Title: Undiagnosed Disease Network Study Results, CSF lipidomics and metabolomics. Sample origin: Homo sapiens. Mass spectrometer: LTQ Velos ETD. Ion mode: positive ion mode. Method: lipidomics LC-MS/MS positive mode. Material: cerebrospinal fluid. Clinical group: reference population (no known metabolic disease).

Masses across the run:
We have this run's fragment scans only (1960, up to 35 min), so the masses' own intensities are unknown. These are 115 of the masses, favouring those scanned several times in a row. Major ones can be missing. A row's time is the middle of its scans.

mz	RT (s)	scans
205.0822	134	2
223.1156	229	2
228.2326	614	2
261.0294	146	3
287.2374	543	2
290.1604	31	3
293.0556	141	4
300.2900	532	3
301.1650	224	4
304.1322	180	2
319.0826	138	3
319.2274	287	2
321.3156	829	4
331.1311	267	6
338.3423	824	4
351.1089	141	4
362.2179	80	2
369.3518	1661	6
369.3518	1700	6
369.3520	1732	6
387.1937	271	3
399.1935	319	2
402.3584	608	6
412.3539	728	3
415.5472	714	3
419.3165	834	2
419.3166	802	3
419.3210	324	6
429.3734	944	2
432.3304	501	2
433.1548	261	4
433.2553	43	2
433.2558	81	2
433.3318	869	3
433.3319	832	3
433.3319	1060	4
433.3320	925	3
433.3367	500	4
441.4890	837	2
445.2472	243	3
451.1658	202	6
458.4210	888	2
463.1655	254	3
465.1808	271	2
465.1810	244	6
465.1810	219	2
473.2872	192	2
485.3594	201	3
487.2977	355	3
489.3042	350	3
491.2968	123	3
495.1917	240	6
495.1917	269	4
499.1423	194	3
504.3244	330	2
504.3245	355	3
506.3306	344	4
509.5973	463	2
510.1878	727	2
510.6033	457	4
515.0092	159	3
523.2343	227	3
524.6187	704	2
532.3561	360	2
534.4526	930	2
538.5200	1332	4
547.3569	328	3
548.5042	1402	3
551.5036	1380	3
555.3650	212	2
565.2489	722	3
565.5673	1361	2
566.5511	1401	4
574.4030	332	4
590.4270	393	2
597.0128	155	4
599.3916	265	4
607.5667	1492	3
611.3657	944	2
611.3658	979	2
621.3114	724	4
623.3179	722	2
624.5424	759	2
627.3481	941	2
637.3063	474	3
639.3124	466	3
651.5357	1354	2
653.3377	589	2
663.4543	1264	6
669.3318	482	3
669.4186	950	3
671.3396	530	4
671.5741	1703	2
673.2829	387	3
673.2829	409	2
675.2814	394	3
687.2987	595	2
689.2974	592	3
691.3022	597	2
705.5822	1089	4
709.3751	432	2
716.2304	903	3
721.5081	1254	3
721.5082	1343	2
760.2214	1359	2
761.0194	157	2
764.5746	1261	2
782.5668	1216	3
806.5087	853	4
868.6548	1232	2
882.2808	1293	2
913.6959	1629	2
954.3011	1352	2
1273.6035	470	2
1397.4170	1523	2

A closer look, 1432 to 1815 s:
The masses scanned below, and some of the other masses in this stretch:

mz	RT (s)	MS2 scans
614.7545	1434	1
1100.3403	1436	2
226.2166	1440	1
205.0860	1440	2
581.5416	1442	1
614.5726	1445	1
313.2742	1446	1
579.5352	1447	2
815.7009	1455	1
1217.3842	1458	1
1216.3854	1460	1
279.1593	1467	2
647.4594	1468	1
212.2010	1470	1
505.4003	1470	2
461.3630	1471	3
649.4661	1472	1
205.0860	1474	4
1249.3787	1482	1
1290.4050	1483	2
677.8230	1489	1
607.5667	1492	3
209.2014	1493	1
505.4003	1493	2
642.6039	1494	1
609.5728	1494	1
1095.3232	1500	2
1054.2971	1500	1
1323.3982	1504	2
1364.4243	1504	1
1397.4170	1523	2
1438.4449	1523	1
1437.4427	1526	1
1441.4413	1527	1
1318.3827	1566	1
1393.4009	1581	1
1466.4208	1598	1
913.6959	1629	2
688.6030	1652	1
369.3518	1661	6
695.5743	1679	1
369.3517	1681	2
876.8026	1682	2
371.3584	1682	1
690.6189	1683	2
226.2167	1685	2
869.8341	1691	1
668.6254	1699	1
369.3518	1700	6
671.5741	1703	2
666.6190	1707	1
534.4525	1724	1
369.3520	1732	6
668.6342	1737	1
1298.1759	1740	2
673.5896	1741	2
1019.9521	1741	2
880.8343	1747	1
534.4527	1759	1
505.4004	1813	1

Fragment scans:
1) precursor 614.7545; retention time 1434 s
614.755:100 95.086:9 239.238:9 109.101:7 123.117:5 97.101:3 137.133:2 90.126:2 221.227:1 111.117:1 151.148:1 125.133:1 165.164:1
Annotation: Fragments with one fitting formula: 165.164 C12H21+, 151.148 C11H19+, 137.133 C10H17+, 125.133 C9H17+, 123.117 C9H15+, 111.117 C8H15+, 109.101 C8H13+, 97.101 C7H13+, 95.086 C7H11+. No confident formula. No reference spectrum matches.

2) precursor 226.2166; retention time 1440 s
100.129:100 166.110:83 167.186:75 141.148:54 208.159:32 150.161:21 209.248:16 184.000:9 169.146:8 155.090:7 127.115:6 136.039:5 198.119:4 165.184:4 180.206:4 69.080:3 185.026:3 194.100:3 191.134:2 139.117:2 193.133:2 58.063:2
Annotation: Ion formula C14H28NO+; adduct and structure open. A better scan would help confirm this. Some main peaks are unassigned, so the spectrum may be mixed.

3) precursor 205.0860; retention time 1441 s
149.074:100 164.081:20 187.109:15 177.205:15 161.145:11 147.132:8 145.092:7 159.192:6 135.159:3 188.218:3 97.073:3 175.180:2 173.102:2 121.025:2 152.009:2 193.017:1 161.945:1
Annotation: Ion formula C12H13O3+; adduct and structure open. A better scan would help confirm this. Some main peaks are unassigned, so the spectrum may be mixed.

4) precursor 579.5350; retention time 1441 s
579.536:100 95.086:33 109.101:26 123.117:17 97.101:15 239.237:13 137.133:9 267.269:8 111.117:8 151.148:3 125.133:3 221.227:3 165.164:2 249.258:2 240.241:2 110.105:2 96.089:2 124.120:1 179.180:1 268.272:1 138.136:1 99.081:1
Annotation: Tentative composition C37H71O4+.
Peak assignments: 579.536 precursor; 267.269 C18H35O+; 249.258 C18H33+; 239.237 C16H31O+; 221.227 C16H29+; 165.164 C12H21+; 151.148 C11H19+; 137.133 C10H17+; 125.133 C9H17+; 123.117 C9H15+; 111.117 C8H15+; 109.101 C8H13+; 97.101 C7H13+; 95.086 C7H11+

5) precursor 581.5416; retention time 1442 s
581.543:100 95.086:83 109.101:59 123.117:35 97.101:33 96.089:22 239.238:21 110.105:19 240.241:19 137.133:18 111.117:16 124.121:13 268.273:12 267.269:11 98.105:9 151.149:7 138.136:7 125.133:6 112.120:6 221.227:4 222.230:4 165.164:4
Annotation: Fragments with one fitting formula: 151.149 C11H19+, 137.133 C10H17+, 125.133 C9H17+, 123.117 C9H15+, 111.117 C8H15+, 109.101 C8H13+, 97.101 C7H13+, 95.086 C7H11+. Ranked ion formulas (unconfirmed): C39H69N2O+, score 0.25. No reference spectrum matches.

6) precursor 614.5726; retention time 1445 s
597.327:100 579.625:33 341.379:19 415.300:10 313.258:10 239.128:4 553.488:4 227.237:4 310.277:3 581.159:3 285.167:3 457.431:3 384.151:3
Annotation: Tentative composition C37H76NO5+.

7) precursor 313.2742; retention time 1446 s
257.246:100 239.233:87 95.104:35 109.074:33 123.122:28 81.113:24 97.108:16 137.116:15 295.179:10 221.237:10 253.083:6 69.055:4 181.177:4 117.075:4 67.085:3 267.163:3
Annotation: Tentative composition C19H37O3+.

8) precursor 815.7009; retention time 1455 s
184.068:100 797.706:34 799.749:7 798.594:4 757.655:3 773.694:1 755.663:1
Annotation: Tentative composition C47H96N2O6P+. A better scan would help confirm this.

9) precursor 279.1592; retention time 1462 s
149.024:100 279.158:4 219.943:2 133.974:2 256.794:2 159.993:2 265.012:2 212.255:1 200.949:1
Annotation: Likely formula C16H22O4 ([M+H]+, ion C16H23O4+). Class: Benzene and substituted derivatives.
Peak assignments: 279.158 precursor; 149.024 C8H5O3+
Structure candidates for C16H22O4 [M+H]+, most likely first: Dibutyl phthalate, CCCCOC(=O)c1ccccc1C(=O)OCCCC, p=0.26; Octyl hydrogen phthalate, CCCCCCCCOC(=O)c1ccccc1C(=O)O, p=0.07; Diisobutyl phthalate, CC(C)COC(=O)c1ccccc1C(=O)OCC(C)C, p=0.07; none of these, p=0.60

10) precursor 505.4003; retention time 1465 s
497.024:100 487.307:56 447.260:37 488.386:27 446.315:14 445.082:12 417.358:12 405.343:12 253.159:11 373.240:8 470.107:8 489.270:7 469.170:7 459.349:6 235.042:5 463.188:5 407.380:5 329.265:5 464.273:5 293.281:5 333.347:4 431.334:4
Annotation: Tentative composition C30H53N2O4+. A better scan would help confirm this.

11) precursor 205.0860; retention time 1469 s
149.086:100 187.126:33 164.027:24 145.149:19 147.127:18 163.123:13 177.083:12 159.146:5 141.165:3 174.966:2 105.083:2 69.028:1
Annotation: Tentative composition C12H13O3+. A better scan would help confirm this. Some main peaks are unassigned, so the spectrum may be mixed.

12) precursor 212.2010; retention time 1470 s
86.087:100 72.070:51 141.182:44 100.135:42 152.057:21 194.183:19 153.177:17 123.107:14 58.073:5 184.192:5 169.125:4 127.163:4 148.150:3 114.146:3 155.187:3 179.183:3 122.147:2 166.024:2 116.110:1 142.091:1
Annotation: Tentative composition C13H26NO+. Some main peaks are unassigned, so the spectrum may be mixed.

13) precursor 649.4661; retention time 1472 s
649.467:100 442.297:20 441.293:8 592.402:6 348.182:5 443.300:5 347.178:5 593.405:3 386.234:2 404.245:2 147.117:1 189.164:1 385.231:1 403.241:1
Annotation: Tentative composition C42H64O3P+. What was isolated is the M+2 isotope of that ion.

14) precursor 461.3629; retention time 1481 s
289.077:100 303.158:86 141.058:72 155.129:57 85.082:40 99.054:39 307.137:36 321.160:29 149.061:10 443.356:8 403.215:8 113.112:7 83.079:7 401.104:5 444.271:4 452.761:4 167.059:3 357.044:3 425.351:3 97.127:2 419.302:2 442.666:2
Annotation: Tentative composition C29H49O4+. A better scan would help confirm this. Some main peaks are unassigned, so the spectrum may be mixed.

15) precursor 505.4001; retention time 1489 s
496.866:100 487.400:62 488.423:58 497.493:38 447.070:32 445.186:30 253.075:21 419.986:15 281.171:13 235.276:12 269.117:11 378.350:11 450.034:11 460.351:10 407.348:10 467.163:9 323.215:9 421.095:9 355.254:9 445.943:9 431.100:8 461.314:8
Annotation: Tentative composition C30H53N2O4+. A better scan would help confirm this.

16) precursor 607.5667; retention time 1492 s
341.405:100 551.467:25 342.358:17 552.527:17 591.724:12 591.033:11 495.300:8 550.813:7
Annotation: Ion formula C39H75O4+; adduct and structure open. A better scan would help confirm this. Some main peaks are unassigned, so the spectrum may be mixed.

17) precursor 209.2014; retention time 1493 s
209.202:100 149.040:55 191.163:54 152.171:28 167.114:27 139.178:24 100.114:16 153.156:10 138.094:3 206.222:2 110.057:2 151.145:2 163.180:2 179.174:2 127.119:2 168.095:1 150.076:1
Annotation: Ion formula C13H25N2+; adduct and structure open. A better scan would help confirm this.

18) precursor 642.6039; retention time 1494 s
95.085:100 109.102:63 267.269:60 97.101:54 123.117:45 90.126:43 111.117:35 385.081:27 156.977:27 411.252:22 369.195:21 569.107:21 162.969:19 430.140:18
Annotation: Likely formula C39H76O5 ([M+NH4]+, ion C39H80NO5+). Class: Glycerolipids.
Peak assignments: 267.269 C18H35O+; 123.117 C9H15+; 111.117 C8H15+; 109.102 C8H13+; 97.101 C7H13+; 95.085 C7H11+

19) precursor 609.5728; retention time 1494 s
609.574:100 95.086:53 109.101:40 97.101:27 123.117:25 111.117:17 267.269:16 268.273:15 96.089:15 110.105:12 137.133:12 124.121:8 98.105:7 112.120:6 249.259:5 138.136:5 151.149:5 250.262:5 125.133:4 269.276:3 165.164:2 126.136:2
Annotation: Tentative composition C39H75O4+. What was isolated is the M+2 isotope of that ion.

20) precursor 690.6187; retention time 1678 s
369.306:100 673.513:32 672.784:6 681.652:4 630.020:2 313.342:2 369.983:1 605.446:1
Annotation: Tentative composition C47H80NO2+. A better scan would help confirm this.

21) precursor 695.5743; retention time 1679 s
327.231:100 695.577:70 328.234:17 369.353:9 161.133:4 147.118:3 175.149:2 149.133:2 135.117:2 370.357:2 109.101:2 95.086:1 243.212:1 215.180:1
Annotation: Probably CE 20:4, C47H76O2, as [M+Na]+.
Peak assignments: 695.577 precursor; 369.353 C27H45+

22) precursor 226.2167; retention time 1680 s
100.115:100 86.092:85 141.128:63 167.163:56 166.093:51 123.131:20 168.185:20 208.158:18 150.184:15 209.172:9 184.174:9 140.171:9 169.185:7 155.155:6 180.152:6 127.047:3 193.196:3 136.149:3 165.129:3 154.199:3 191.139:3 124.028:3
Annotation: Tentative composition C14H28NO+.

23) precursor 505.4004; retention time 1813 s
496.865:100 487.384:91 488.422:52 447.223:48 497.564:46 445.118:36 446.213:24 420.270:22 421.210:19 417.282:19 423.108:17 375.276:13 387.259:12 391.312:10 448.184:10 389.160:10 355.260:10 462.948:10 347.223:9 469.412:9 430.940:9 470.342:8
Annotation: Tentative composition C30H53N2O4+.

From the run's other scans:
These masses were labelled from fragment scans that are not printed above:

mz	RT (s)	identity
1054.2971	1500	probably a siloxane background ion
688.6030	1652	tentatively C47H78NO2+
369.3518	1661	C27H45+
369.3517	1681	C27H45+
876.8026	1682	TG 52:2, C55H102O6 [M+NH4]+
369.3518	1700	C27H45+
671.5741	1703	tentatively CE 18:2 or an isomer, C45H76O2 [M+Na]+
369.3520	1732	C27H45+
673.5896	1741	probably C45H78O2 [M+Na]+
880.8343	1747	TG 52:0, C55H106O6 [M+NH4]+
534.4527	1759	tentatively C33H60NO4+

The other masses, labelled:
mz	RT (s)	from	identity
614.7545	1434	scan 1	unknown
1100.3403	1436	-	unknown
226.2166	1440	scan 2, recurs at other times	probably C14H28NO+ (the spectrum may be mixed) (perhaps background, or a peak's tail)
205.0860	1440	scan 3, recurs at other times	probably C12H13O3+ (the spectrum may be mixed) (perhaps background, or a peak's tail)
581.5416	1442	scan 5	unknown
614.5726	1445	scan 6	tentatively C37H76NO5+
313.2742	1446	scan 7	tentatively C19H37O3+
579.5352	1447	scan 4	tentatively C37H71O4+
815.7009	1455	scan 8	tentatively C47H96N2O6P+
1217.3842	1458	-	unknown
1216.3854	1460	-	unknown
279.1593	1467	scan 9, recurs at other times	probably C16H22O4 [M+H]+ (perhaps background, or a peak's tail)
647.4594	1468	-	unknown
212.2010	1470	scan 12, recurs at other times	tentatively C13H26NO+ (the spectrum may be mixed) (perhaps background, or a peak's tail)
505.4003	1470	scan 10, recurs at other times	tentatively C30H53N2O4+ (perhaps background, or a peak's tail)
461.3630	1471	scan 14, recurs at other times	tentatively C29H49O4+ (the spectrum may be mixed) (perhaps background, or a peak's tail)
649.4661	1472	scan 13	perhaps an isotope peak of C42H64O3P+
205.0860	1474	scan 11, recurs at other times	tentatively C12H13O3+ (the spectrum may be mixed) (perhaps background, or a peak's tail)
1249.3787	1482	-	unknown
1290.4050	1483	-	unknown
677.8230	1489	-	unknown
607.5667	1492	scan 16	probably C39H75O4+ (the spectrum may be mixed)
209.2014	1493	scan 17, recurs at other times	probably C13H25N2+ (perhaps background, or a peak's tail)
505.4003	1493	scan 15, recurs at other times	tentatively C30H53N2O4+ (perhaps background, or a peak's tail)
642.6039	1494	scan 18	probably C39H76O5 [M+NH4]+
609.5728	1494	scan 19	perhaps an isotope peak of C39H75O4+
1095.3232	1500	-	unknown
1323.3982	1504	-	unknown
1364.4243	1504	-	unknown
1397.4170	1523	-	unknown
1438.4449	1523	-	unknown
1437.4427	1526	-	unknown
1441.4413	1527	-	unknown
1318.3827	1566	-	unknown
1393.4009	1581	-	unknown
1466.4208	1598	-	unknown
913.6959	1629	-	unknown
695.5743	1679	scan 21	likely CE 20:4, C47H76O2 [M+Na]+
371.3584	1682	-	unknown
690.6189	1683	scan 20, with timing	probably [M+NH4]+ of the molecule that gives 695.5743 (likely CE 20:4)
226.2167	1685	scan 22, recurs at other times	tentatively C14H28NO+ (perhaps background, or a peak's tail)
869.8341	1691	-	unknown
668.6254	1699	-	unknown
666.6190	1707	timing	probably [M+NH4]+ of the molecule that gives 671.5741 (tentatively CE 18:2 or an isomer)
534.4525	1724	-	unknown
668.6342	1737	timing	probably [M+NH4]+ of the molecule that gives 673.5896 (C45H78O2)
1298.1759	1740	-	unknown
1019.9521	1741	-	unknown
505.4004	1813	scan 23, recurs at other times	tentatively C30H53N2O4+ (perhaps background, or a peak's tail)

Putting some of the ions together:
- At 1679 s, 2 masses probably come from one molecule, likely CE 20:4 (C47H76O2): 695.5743 [M+Na]+ and 690.6189 [M+NH4]+.
- At 1703 s, 2 masses probably come from one molecule, tentatively CE 18:2 or an isomer (C45H76O2): 671.5741 [M+Na]+ and 666.6190 [M+NH4]+.
- At 1741 s, 2 masses probably come from one molecule, C45H78O2: 673.5896 [M+Na]+ and 668.6342 [M+NH4]+.